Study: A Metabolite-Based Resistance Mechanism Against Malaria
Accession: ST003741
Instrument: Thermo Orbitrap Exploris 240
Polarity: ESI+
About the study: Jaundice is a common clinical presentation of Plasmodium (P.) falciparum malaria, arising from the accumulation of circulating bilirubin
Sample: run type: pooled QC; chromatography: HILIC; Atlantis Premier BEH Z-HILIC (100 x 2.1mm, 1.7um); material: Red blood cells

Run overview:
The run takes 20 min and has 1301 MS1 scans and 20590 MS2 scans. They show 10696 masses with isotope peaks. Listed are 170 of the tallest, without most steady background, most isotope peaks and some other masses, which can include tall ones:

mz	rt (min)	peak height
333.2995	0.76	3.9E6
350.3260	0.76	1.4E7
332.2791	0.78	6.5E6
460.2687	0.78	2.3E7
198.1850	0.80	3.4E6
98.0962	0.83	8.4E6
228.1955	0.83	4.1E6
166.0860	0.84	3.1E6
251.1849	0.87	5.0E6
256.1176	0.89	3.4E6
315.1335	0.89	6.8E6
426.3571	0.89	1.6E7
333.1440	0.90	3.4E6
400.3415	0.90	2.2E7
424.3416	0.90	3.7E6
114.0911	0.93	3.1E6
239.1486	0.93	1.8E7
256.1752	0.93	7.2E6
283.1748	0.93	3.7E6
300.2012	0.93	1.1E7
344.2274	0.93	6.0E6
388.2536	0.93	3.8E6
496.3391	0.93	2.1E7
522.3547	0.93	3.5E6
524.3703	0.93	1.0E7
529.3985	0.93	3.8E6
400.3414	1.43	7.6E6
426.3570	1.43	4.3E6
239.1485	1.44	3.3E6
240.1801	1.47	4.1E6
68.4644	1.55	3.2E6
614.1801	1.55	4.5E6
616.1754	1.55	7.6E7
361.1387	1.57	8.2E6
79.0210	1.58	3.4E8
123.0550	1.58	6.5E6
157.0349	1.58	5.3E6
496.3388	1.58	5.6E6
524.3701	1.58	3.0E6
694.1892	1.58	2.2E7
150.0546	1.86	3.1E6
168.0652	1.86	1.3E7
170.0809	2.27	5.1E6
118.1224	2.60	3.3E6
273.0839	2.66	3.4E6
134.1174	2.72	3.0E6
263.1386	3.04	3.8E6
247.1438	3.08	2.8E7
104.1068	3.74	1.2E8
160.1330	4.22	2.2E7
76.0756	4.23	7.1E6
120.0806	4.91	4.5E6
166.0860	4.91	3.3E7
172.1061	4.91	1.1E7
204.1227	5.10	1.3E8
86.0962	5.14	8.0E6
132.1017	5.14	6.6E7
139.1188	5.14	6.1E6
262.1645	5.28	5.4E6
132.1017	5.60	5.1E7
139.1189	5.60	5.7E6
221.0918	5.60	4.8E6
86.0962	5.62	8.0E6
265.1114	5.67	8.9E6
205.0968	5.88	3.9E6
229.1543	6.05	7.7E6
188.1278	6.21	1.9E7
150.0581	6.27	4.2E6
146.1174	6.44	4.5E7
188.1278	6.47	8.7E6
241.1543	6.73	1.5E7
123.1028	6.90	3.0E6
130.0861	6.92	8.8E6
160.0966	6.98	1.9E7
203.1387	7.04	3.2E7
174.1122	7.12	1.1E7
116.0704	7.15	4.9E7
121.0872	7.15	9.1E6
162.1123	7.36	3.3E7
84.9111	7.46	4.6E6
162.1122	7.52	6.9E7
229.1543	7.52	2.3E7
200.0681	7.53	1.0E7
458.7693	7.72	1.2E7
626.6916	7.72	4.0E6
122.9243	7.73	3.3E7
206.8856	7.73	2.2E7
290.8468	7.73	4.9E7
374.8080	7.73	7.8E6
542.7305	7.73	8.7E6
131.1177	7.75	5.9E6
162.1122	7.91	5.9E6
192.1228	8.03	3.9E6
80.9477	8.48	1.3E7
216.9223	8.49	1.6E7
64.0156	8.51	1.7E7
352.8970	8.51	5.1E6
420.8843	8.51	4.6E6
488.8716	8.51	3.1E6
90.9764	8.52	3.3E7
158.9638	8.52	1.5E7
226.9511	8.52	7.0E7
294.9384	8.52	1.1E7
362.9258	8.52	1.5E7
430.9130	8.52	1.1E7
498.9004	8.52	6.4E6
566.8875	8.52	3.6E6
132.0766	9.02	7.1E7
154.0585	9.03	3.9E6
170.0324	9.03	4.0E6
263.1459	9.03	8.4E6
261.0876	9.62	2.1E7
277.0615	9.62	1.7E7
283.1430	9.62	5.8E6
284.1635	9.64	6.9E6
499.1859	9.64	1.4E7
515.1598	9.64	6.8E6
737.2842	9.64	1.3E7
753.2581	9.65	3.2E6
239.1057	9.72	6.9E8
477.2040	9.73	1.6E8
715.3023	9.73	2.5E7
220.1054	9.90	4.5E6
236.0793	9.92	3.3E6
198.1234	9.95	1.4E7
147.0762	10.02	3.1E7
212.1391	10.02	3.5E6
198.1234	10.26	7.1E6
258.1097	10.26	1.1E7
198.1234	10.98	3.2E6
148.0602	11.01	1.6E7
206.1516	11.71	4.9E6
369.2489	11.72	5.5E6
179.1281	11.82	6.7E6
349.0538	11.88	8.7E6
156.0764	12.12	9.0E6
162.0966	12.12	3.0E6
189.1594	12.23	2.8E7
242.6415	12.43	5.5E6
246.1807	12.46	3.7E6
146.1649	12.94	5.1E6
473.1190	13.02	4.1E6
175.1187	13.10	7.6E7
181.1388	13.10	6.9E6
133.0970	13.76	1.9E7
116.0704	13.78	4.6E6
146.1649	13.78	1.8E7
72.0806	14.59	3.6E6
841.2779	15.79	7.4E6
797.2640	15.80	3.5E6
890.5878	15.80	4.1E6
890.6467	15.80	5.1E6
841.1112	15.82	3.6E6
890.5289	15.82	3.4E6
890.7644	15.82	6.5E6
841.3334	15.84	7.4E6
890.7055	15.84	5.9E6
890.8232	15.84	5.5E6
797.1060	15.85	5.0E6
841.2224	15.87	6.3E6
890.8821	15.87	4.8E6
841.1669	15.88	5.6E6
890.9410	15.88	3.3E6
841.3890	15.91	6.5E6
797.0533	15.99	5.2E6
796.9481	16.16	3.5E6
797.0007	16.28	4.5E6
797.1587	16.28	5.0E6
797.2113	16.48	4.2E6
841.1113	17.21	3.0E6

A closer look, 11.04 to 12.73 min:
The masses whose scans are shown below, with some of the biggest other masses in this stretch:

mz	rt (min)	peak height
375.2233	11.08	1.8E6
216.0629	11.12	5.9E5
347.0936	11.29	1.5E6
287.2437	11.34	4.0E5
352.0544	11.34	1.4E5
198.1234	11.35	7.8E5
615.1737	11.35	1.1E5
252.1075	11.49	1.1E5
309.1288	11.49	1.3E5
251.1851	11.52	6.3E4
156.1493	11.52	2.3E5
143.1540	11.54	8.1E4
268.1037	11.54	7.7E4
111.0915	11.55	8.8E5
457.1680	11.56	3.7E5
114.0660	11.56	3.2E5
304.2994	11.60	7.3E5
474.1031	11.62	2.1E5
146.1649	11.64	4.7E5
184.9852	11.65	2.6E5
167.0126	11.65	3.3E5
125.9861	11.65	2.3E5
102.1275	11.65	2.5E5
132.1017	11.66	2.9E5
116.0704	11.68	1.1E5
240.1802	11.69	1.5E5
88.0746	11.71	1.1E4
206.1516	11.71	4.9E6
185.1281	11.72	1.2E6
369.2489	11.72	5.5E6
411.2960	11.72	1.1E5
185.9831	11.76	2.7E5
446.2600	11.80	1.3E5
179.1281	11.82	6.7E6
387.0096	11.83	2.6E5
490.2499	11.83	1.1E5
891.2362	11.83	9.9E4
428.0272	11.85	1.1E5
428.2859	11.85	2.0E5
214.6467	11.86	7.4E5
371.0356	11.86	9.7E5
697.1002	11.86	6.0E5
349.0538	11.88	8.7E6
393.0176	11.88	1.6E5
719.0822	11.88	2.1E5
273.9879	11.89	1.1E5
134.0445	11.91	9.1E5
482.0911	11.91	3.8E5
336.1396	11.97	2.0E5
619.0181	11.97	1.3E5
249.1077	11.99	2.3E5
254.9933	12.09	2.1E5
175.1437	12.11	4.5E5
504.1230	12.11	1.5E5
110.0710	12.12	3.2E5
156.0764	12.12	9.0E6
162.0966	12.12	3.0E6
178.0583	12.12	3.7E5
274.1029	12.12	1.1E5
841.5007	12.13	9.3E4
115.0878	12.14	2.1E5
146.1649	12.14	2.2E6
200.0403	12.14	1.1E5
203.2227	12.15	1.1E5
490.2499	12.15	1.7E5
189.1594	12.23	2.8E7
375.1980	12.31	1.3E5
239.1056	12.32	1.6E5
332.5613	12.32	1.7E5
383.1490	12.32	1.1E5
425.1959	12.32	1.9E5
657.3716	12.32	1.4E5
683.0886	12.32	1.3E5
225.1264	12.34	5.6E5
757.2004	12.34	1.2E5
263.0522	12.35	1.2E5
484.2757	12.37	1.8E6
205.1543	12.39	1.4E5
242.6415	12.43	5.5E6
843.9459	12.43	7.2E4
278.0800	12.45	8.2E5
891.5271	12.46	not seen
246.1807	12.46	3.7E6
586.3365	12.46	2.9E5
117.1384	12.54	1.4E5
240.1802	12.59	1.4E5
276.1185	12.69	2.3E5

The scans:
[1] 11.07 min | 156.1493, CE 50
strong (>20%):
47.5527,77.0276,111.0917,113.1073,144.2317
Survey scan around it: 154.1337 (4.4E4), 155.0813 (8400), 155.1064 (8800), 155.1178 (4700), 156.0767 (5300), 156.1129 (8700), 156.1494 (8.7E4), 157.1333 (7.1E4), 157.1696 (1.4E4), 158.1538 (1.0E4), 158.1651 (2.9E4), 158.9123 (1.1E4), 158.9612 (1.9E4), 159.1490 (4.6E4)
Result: Ion C8H18N3+, likely [M+H]+ of C8H17N3; structure open. Estimated probability 0.91.
Candidates for C8H17N3 [M+H]+, with the chance of each:
1-Ethyl-3-(3-dimethylaminopropyl)carbodiimide, CCN=C=NCCCN(C)C, p=0.37
not listed, p=0.63
Peak assignments:
m/z 113.1073 C6H13N2+
m/z 111.0917 C6H11N2+

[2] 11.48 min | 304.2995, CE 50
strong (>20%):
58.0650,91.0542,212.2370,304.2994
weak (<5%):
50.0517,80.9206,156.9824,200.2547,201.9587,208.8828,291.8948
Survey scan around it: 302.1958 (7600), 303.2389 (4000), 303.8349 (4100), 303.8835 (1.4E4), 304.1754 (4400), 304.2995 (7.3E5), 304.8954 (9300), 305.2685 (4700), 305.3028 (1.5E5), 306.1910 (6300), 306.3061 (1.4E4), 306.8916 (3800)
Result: [M]+ of C21H38N: Benzododecinium, CCCCCCCCCCCC[N+](C)(C)Cc1ccccc1, or an isomer much like it. Estimated probability 0.97.
Peak assignments:
m/z 304.2994 C21H38N+ (precursor)
m/z 212.2370 C14H30N+
m/z 91.0542 C7H7+
m/z 58.0650 C3H8N+

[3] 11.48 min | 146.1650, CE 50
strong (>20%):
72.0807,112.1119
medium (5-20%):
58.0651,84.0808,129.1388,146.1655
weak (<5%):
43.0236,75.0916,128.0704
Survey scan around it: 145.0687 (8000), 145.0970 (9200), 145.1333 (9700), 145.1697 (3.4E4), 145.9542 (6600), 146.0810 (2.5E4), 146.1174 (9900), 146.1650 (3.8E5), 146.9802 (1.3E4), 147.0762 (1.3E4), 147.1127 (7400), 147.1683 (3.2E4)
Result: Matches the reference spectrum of spermidine. Formula C7H19N3, ion [M+H]+, structure NCCCCNCCCN.
Peak assignments:
m/z 146.1655 C7H20N3+ (precursor)
m/z 129.1388 C7H17N2+
m/z 75.0916 C3H11N2+
m/z 72.0807 C4H10N+ (piece *CCCCN)
m/z 58.0651 C3H8N+

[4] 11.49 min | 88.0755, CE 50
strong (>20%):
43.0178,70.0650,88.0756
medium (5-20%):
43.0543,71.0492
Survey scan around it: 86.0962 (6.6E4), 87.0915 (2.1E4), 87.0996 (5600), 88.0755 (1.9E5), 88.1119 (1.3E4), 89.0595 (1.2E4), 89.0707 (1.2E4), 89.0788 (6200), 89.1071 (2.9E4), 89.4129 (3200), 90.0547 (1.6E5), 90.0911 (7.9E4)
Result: Ion C4H10NO+, likely [M+H]+ of C4H9NO; structure open. Estimated probability 0.93.
Candidates for C4H9NO [M+H]+, with the chance of each:
3-aminobutan-2-one, CC(=O)C(C)N, p=0.19
not listed, p=0.81
Peak assignments:
m/z 88.0756 C4H10NO+ (precursor)
m/z 71.0492 C4H7O+
m/z 70.0650 C4H8N+
m/z 43.0543 C3H7+
m/z 43.0178 C2H3O+

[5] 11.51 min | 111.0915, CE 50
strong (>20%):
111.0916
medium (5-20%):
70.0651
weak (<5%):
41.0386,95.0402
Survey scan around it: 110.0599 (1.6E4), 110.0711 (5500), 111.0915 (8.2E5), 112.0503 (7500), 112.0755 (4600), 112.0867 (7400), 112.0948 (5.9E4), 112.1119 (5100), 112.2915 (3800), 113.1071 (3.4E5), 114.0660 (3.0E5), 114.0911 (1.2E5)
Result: The ion is C6H11N2+. Estimated probability 0.99.
Peak assignments:
m/z 111.0916 C6H11N2+ (precursor)
m/z 70.0651 C4H8N+
m/z 41.0386 C3H5+

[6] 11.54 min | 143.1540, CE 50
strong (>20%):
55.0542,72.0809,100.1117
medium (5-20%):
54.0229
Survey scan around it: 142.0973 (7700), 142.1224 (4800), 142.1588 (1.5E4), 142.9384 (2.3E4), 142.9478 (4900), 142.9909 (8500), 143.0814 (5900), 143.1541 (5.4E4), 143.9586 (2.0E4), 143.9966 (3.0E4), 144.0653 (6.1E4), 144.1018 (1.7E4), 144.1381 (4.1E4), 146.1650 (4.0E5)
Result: The ion is C8H19N2+. Estimated probability 1.00.
Peak assignments:
m/z 100.1117 C6H14N+
m/z 72.0809 C4H10N+
m/z 55.0542 C4H7+

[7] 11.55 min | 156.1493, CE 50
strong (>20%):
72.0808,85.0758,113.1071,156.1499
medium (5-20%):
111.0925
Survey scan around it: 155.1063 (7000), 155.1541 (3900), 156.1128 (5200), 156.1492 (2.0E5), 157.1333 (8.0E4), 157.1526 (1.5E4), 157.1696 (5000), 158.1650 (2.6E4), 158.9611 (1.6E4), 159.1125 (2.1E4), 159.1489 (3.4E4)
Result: Ion C8H18N3+, likely [M+H]+ of C8H17N3; structure open. Estimated probability 0.93.
Peak assignments:
m/z 156.1499 C8H18N3+ (precursor)
m/z 113.1071 C6H13N2+
m/z 111.0925 C6H11N2+
m/z 85.0758 C4H9N2+
m/z 72.0808 C4H10N+

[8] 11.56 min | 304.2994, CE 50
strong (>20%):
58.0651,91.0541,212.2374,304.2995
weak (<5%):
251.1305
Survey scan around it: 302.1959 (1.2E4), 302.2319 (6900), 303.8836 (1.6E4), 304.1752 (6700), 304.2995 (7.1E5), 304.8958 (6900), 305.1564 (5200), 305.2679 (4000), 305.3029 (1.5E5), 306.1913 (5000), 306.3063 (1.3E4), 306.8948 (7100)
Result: [M]+ of C21H38N: Benzododecinium, CCCCCCCCCCCC[N+](C)(C)Cc1ccccc1, or an isomer much like it. Estimated probability 0.97.
Peak assignments:
m/z 304.2995 C21H38N+ (precursor)
m/z 212.2374 C14H30N+
m/z 91.0541 C7H7+
m/z 58.0651 C3H8N+

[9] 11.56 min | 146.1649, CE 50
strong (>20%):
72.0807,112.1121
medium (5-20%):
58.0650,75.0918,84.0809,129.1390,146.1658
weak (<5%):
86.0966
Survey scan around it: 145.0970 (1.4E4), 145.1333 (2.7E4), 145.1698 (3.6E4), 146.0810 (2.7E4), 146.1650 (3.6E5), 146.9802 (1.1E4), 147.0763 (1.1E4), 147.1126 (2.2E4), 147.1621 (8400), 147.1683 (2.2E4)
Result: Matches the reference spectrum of spermidine. Formula C7H19N3, ion [M+H]+, structure C(CCCN)NCCCN.
Peak assignments:
m/z 146.1658 C7H20N3+ (precursor)
m/z 129.1390 C7H17N2+
m/z 75.0918 C3H11N2+
m/z 72.0807 C4H10N+ (piece *CCCCN)
m/z 58.0650 C3H8N+

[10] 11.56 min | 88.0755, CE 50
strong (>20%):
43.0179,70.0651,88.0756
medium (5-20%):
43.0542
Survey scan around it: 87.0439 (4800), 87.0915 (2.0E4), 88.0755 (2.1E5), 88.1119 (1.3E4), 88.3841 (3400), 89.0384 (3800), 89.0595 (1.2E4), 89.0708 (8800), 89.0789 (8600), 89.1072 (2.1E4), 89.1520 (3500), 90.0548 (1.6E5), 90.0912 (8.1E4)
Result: Ion C4H10NO+, likely [M+H]+ of C4H9NO; structure open. Estimated probability 0.93.
Peak assignments:
m/z 88.0756 C4H10NO+ (precursor)
m/z 70.0651 C4H8N+
m/z 43.0542 C3H7+
m/z 43.0179 C2H3O+

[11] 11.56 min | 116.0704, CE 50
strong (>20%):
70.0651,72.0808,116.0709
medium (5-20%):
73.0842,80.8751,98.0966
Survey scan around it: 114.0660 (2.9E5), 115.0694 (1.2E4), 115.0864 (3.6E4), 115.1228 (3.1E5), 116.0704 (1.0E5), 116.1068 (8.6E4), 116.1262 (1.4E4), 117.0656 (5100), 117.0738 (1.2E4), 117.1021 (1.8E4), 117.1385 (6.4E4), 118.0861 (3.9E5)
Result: Best structure, with high confidence: Proline, O=C(O)C1CCCN1 (C5H9NO2, [M+H]+). Estimated probability 0.94.
Candidates for C5H9NO2 [M+H]+, with the chance of each:
Proline, O=C(O)C1CCCN1, p=0.94
not listed, p=0.06
Peak assignments:
m/z 116.0709 C5H10NO2+ (precursor)
m/z 72.0808 C4H10N+
m/z 70.0651 C4H8N+ pyrrolinium (proline/pyrrolidine immonium)

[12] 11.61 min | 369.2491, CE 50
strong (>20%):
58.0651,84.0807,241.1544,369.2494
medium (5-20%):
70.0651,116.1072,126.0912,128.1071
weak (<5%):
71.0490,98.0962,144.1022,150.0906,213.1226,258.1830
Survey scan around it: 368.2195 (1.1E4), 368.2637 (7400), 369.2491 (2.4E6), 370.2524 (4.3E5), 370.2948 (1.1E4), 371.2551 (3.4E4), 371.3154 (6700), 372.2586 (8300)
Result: Best ion formula, uncertain: C18H33N4O4+. Estimated probability 0.77.
Peak assignments:
m/z 369.2494 C18H33N4O4+ (precursor)
m/z 241.1544 C12H21N2O3+
m/z 144.1022 C7H14NO2+
m/z 128.1071 C7H14NO+
m/z 126.0912 C7H12NO+
m/z 116.1072 C6H14NO+
m/z 84.0807 C5H10N+
m/z 70.0651 C4H8N+
m/z 58.0651 C3H8N+

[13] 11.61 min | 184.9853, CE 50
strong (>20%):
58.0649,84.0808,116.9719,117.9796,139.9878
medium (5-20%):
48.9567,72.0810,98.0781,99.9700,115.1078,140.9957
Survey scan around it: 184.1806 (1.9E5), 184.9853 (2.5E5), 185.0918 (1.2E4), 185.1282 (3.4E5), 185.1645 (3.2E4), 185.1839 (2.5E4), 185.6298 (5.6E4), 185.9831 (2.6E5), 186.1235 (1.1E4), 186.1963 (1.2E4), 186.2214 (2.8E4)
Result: Likely inorganic or metal-containing ion. This scan alone may not settle the call. Estimated probability 0.78. The spectrum may be mixed.

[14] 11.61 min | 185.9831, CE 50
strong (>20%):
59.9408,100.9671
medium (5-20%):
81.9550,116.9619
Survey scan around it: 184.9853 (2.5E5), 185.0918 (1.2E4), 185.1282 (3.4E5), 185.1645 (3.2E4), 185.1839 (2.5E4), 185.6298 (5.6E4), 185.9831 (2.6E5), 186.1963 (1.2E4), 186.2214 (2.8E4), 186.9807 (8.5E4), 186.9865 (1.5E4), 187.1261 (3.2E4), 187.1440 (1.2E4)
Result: Likely inorganic or metal-containing ion. This scan alone may not settle the call. Estimated probability 0.78.

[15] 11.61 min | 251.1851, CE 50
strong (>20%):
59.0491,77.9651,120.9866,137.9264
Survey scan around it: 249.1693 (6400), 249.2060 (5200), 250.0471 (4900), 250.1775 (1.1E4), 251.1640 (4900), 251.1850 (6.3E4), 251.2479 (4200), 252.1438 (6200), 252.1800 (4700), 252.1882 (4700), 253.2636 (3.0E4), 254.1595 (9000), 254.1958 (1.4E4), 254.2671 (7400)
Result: Best ion formula, uncertain: C12H27O5+. Much of the strong signal is not assigned to this ion.

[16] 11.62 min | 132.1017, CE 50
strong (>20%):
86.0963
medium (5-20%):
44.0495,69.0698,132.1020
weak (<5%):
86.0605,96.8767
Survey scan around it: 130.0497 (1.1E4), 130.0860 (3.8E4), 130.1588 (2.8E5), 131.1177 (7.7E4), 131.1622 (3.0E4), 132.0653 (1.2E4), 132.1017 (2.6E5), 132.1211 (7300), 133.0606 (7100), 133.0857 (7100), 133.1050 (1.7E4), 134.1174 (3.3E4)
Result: Likely Leucine, CC(C)CC(N)C(=O)O or a close isomer (C6H13NO2, [M+H]+). Estimated probability 0.83.
Peak assignments:
m/z 132.1020 C6H14NO2+ (precursor)
m/z 86.0963 C5H12N+
m/z 69.0698 C5H9+
m/z 44.0495 C2H6N+

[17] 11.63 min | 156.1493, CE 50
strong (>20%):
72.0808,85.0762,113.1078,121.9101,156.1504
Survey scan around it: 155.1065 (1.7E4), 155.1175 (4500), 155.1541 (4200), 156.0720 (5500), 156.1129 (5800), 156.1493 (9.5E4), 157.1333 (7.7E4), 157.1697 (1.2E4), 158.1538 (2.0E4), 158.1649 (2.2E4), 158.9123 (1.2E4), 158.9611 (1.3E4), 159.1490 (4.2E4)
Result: Ion C8H18N3+, likely [M+H]+ of C8H17N3; structure open. Estimated probability 0.85.
Candidates for C8H17N3 [M+H]+, with the chance of each:
1,4,7-triazabicyclo[5.2.2]undecane, C1CN2CCN(CCN1)CC2, p=0.07
1-pyrrolidin-1-ylpiperazine, C1CCN(N2CCNCC2)C1, p=0.03
not listed, p=0.90
Peak assignments:
m/z 156.1504 C8H18N3+ (precursor)
m/z 113.1078 C6H13N2+
m/z 85.0762 C4H9N2+
m/z 72.0808 C4H10N+

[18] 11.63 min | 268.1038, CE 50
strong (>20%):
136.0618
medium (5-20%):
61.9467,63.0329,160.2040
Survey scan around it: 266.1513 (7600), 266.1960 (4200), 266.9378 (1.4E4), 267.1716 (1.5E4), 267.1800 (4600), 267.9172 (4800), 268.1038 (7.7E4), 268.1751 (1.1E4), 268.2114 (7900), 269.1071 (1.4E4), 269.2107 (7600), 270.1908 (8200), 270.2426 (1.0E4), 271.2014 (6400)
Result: Best ion formula, uncertain: C10H14N5O4+. Estimated probability 0.89.
Candidates for C10H13N5O4 [M+H]+, with the chance of each:
2-(hydroxymethyl)-5-(2-imino-1H-purin-9-yl)oxolane-3,4-diol, N=c1nc2c(c[nH]1)ncn2C1OC(CO)C(O)C1O, p=0.15
Adenosine, Nc1ncnc2c1ncn2C1OC(CO)C(O)C1O, p=0.06
2-(6-aminopurin-9-yl)oxane-3,4,5-triol, Nc1ncnc2c1ncn2C1OCC(O)C(O)C1O, p=0.04
not listed, p=0.75
Peak assignments:
m/z 136.0618 C5H6N5+

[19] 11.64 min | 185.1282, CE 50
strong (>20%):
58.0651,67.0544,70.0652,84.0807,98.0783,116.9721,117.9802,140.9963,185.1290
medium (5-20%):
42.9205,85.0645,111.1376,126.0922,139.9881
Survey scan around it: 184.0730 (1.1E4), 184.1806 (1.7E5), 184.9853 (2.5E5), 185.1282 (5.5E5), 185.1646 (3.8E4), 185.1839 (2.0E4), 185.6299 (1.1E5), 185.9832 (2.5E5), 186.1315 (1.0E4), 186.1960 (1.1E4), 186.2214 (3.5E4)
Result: Likely multiply charged ion. This ion alone may not settle the call. Estimated probability 0.90.

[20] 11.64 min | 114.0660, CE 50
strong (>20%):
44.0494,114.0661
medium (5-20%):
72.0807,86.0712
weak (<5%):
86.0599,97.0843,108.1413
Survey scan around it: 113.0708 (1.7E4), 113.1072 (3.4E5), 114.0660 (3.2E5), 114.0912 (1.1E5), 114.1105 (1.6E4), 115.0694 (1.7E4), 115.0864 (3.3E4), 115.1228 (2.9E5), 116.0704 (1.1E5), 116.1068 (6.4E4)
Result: [M+H]+ of C4H7N3O, probably Creatinine, CN1CC(=O)NC1=N. Estimated probability 0.87.
Candidates for C4H7N3O [M+H]+, with the chance of each:
Creatinine, CN1CC(=O)NC1=N, p=0.87
not listed, p=0.13
Peak assignments:
m/z 114.0661 C4H8N3O+ (precursor)
m/z 86.0712 C3H8N3+
m/z 44.0494 C2H6N+

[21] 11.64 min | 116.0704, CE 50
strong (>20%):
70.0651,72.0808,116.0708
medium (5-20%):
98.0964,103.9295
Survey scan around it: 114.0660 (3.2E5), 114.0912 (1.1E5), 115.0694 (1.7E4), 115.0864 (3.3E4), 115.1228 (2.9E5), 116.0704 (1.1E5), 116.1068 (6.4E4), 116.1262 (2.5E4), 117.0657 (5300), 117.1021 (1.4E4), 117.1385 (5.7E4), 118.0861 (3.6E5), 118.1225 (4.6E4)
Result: Ion C5H10NO2+, likely [M+H]+ of C5H9NO2; structure open. Estimated probability 0.84.
Candidates for C5H9NO2 [M+H]+, with the chance of each:
Proline, O=C(O)C1CCCN1, p=0.37
not listed, p=0.63
Peak assignments:
m/z 116.0708 C5H10NO2+ (precursor)
m/z 72.0808 C4H10N+
m/z 70.0651 C4H8N+

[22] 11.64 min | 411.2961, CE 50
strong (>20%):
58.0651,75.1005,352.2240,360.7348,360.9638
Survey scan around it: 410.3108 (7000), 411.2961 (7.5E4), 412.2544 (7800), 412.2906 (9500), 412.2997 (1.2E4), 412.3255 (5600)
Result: The ion is C21H39N4O4+. This scan alone may not settle the call.

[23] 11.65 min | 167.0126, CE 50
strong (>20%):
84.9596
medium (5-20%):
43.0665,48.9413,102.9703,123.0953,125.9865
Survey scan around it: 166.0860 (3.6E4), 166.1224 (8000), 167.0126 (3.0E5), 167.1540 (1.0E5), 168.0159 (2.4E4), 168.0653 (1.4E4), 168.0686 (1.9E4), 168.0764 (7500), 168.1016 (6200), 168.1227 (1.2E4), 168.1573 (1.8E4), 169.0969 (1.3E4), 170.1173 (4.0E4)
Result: Likely inorganic or metal-containing ion. Estimated probability 0.80.

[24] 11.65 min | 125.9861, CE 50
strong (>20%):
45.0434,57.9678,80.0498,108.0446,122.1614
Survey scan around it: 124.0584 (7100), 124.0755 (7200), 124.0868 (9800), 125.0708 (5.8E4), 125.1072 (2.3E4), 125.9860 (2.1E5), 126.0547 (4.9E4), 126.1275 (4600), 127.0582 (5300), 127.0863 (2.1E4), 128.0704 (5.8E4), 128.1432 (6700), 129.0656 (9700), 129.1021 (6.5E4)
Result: Formula: undetermined. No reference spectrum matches.

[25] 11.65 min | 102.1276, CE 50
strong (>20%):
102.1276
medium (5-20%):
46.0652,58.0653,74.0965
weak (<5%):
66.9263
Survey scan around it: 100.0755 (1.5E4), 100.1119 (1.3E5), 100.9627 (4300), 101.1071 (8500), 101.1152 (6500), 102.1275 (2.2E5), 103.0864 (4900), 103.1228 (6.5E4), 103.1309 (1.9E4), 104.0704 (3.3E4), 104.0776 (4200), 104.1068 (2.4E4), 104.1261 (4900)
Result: [M+H]+ of C6H15N, probably Triethylamine, CCN(CC)CC. Estimated probability 0.71.
Candidates for C6H15N [M+H]+, with the chance of each:
Triethylamine, CCN(CC)CC, p=0.71
not listed, p=0.29
Peak assignments:
m/z 102.1276 C6H16N+ (precursor)
m/z 74.0965 C4H12N+
m/z 58.0653 C3H8N+
m/z 46.0652 C2H8N+

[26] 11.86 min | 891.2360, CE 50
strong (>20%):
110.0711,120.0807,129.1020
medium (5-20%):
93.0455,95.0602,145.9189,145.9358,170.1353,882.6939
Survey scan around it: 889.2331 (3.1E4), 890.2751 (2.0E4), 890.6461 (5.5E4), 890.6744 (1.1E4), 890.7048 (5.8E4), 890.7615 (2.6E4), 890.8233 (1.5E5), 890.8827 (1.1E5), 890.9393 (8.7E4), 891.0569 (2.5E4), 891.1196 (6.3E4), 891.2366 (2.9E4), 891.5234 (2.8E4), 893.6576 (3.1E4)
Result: By mass alone: 129.1020 C6H13N2O+, 120.0807 C8H10N+, 110.0711 C5H8N3+, 95.0602 C5H7N2+. Often a marker: 120.0807 (phenylalanine immonium), 110.0711 (histidine immonium); isomers are possible. Formula: undetermined. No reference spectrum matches. The spectrum may be mixed.

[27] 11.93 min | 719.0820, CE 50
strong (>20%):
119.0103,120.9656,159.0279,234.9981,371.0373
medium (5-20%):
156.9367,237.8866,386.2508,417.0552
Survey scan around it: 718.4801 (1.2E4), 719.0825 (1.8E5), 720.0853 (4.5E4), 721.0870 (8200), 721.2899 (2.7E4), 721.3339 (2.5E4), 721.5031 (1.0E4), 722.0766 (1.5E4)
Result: The ion is C20H26N8NaO16P2+. Estimated probability 0.98.
Peak assignments:
m/z 119.0103 C5H4NaO2+

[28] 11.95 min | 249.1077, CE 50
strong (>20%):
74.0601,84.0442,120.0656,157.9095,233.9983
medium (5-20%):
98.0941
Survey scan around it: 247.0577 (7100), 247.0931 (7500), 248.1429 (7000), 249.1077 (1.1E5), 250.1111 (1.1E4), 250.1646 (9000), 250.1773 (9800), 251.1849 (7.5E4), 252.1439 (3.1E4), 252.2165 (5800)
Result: Ion C9H17N2O6+, likely [M+H]+ of C9H16N2O6; structure open. Estimated probability 0.97.
Candidates for C9H16N2O6 [M+H]+, with the chance of each:
gamma-glutamylthreonine, CC(O)C(NC(=O)CCC(N)C(=O)O)C(=O)O, p=0.09
Glu-Thr, CC(O)C(NC(=O)C(N)CCC(=O)O)C(=O)O, p=0.04
not listed, p=0.87
Peak assignments:
m/z 120.0656 C4H10NO3+
m/z 84.0442 C4H6NO+
m/z 74.0601 C3H8NO+

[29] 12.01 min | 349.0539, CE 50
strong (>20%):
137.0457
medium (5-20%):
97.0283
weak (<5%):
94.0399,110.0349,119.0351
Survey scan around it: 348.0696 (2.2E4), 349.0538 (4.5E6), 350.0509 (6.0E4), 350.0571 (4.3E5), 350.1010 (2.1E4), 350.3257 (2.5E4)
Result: Level 2: Inosine-5'-monophosphate | C10H13N4O8P | [M+H]+ | O=P(O)(O)OCC1OC(n2cnc3c(O)ncnc32)C(O)C1O.
Peak assignments:
m/z 137.0457 C5H5N4O+ (piece *n1cnc2c(O)ncnc21)
m/z 119.0351 C5H3N4+
m/z 110.0349 C4H4N3O+
m/z 97.0283 C5H5O2+
m/z 94.0399 C4H4N3+

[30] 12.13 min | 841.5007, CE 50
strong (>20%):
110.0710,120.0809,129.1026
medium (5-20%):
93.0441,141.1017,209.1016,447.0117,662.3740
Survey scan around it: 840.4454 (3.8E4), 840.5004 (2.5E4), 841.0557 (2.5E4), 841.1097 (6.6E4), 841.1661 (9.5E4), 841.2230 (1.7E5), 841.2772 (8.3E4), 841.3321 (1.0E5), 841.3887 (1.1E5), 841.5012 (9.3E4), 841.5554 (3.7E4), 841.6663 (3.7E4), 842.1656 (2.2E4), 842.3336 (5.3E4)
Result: By mass alone: 141.1017 C7H13N2O+, 120.0809 C8H10N+, 110.0710 C5H8N3+. Often a marker: 120.0809 (phenylalanine immonium), 110.0710 (histidine immonium); isomers are possible. Formula: undetermined. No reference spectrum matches. The spectrum may be mixed.

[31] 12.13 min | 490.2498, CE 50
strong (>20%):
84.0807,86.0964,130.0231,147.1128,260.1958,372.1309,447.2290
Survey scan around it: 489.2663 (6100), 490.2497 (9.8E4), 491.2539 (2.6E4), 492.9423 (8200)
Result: Ion C20H36N5O9+, likely [M+H]+ of C20H35N5O9; structure open. Estimated probability 0.93. Class: Polypeptides.
Peak assignments:
m/z 260.1958 C12H26N3O3+
m/z 147.1128 C6H15N2O2+
m/z 86.0964 C5H12N+
m/z 84.0807 C5H10N+

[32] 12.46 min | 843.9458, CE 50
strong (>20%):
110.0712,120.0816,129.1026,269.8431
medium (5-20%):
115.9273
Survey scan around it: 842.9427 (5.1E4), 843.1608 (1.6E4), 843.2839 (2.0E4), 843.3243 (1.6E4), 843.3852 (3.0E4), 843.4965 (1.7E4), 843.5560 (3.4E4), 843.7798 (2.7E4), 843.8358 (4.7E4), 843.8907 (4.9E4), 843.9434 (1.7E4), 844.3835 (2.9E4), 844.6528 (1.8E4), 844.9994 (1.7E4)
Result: By mass alone: 129.1026 C6H13N2O+, 110.0712 C5H8N3+. Often a marker: 110.0712 (histidine immonium); isomers are possible. Formula: undetermined. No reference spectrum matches. The spectrum may be mixed.

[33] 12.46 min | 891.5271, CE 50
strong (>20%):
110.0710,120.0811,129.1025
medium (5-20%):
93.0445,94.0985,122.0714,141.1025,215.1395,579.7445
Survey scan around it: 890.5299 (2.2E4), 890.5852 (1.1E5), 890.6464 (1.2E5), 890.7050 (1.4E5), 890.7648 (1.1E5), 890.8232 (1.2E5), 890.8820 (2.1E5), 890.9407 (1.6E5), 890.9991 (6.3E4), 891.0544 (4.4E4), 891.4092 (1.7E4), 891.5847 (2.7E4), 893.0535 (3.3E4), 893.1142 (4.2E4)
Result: By mass alone: 141.1025 C7H13N2O+, 129.1025 C6H13N2O+, 122.0714 C6H8N3+, 120.0811 C8H10N+, 110.0710 C5H8N3+, 93.0445 C5H5N2+. Often a marker: 120.0811 (phenylalanine immonium), 110.0710 (histidine immonium); isomers are possible. Formula: undetermined. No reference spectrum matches.

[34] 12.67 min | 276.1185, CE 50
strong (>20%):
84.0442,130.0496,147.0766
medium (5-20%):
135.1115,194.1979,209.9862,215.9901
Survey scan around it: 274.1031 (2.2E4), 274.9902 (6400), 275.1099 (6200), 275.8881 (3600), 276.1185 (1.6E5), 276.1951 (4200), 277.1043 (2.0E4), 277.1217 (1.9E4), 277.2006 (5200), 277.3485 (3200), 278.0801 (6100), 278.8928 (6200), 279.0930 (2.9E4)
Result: The ion is C10H18N3O6+. Estimated probability 1.00.
Peak assignments:
m/z 147.0766 C5H11N2O3+
m/z 130.0496 C5H8NO3+
m/z 84.0442 C4H6NO+

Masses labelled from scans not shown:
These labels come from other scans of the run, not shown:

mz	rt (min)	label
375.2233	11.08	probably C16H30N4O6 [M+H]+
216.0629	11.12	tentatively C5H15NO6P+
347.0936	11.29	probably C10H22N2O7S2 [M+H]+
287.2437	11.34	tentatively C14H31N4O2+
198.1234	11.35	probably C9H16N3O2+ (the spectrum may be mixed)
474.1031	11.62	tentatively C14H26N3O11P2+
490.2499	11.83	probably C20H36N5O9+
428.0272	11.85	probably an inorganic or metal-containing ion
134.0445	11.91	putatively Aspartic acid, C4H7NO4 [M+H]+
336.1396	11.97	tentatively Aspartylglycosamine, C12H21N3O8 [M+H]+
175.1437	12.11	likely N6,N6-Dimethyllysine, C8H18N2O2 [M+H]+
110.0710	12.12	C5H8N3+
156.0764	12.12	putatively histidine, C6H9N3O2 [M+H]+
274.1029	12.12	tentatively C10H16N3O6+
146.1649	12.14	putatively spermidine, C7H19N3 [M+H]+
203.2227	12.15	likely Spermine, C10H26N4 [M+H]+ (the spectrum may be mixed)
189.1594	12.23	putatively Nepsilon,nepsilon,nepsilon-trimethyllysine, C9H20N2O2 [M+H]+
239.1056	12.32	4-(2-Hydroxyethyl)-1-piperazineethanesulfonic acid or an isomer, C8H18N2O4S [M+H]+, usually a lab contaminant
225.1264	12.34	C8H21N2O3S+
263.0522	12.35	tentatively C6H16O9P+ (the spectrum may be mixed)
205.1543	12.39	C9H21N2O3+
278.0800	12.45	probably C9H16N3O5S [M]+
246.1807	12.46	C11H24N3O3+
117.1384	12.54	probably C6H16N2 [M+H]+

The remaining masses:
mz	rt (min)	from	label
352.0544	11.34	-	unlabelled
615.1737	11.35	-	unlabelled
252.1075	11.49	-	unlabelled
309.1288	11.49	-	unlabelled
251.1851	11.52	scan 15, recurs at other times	tentatively C12H27O5+ (the spectrum may be mixed) (perhaps background, or a peak's tail)
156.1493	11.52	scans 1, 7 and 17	probably C8H17N3 [M+H]+
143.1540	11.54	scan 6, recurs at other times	C8H19N2+ (perhaps background, or a peak's tail)
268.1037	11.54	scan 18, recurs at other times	tentatively C10H14N5O4+ (perhaps background, or a peak's tail)
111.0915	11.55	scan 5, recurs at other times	C6H11N2+ (perhaps background, or a peak's tail)
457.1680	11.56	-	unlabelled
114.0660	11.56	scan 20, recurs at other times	likely Creatinine, C4H7N3O [M+H]+ (perhaps background, or a peak's tail)
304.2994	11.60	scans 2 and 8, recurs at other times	Benzododecinium or an isomer, C21H38N [M]+, usually a lab contaminant (perhaps background, or a peak's tail)
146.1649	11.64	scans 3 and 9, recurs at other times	putatively spermidine, C7H19N3 [M+H]+ (perhaps background, or a peak's tail)
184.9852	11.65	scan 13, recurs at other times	probably an inorganic or metal-containing ion (perhaps background, or a peak's tail)
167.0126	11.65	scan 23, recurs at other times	probably an inorganic or metal-containing ion (perhaps background, or a peak's tail)
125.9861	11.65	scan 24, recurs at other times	unlabelled (perhaps background, or a peak's tail)
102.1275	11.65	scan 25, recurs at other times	likely Triethylamine, C6H15N [M+H]+, usually a lab contaminant (perhaps background, or a peak's tail)
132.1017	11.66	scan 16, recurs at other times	likely Leucine or an isomer, C6H13NO2 [M+H]+ (perhaps background, or a peak's tail)
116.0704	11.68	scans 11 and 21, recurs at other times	Proline, C5H9NO2 [M+H]+ (perhaps background, or a peak's tail)
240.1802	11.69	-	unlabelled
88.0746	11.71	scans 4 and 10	probably C4H9NO [M+H]+
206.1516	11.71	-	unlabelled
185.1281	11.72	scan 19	probably a multiply charged ion
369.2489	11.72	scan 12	tentatively C18H33N4O4+
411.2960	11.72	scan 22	probably C21H39N4O4+
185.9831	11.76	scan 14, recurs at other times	probably an inorganic or metal-containing ion (perhaps background, or a peak's tail)
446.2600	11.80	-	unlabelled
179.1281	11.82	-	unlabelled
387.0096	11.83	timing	probably [M+K]+ of the molecule that gives 349.0538 (putatively Inosine-5'-monophosphate)
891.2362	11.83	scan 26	unlabelled
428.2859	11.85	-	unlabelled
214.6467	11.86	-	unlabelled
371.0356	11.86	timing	probably [M+Na]+ of the molecule that gives 349.0538 (putatively Inosine-5'-monophosphate)
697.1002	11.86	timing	probably [2M+H]+ of the molecule that gives 349.0538 (putatively Inosine-5'-monophosphate)
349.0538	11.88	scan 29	putatively Inosine-5'-monophosphate, C10H13N4O8P [M+H]+
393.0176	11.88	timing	probably [M+2Na-H]+ of the molecule that gives 349.0538 (putatively Inosine-5'-monophosphate)
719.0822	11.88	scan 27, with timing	probably [2M+Na]+ of the molecule that gives 349.0538 (putatively Inosine-5'-monophosphate)
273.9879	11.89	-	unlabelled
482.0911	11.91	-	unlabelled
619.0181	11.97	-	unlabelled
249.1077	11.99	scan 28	probably C9H16N2O6 [M+H]+
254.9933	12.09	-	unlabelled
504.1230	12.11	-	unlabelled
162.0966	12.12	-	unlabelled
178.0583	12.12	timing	probably [M+Na]+ of the molecule that gives 156.0764 (putatively histidine)
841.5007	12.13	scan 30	unlabelled
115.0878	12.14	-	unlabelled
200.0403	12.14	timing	probably [M+2Na-H]+ of the molecule that gives 156.0764 (putatively histidine)
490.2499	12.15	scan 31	probably C20H35N5O9 [M+H]+
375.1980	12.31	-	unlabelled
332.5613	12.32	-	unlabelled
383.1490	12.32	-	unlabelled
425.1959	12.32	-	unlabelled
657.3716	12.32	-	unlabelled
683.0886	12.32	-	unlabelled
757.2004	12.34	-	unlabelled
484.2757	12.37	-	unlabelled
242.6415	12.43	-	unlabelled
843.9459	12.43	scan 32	unlabelled
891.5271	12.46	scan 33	unlabelled
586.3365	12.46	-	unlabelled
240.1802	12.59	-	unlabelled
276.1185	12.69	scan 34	C10H18N3O6+

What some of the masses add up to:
- At 11.88 min, 6 masses probably come from one molecule, putatively Inosine-5'-monophosphate (C10H13N4O8P): 349.0538 [M+H]+, 371.0356 [M+Na]+, 387.0096 [M+K]+, 393.0176 [M+2Na-H]+, 697.1002 [2M+H]+ and 719.0822 [2M+Na]+.
- At 12.12 min, 3 masses probably come from one molecule, putatively histidine (C6H9N3O2): 156.0764 [M+H]+, 178.0583 [M+Na]+ and 200.0403 [M+2Na-H]+.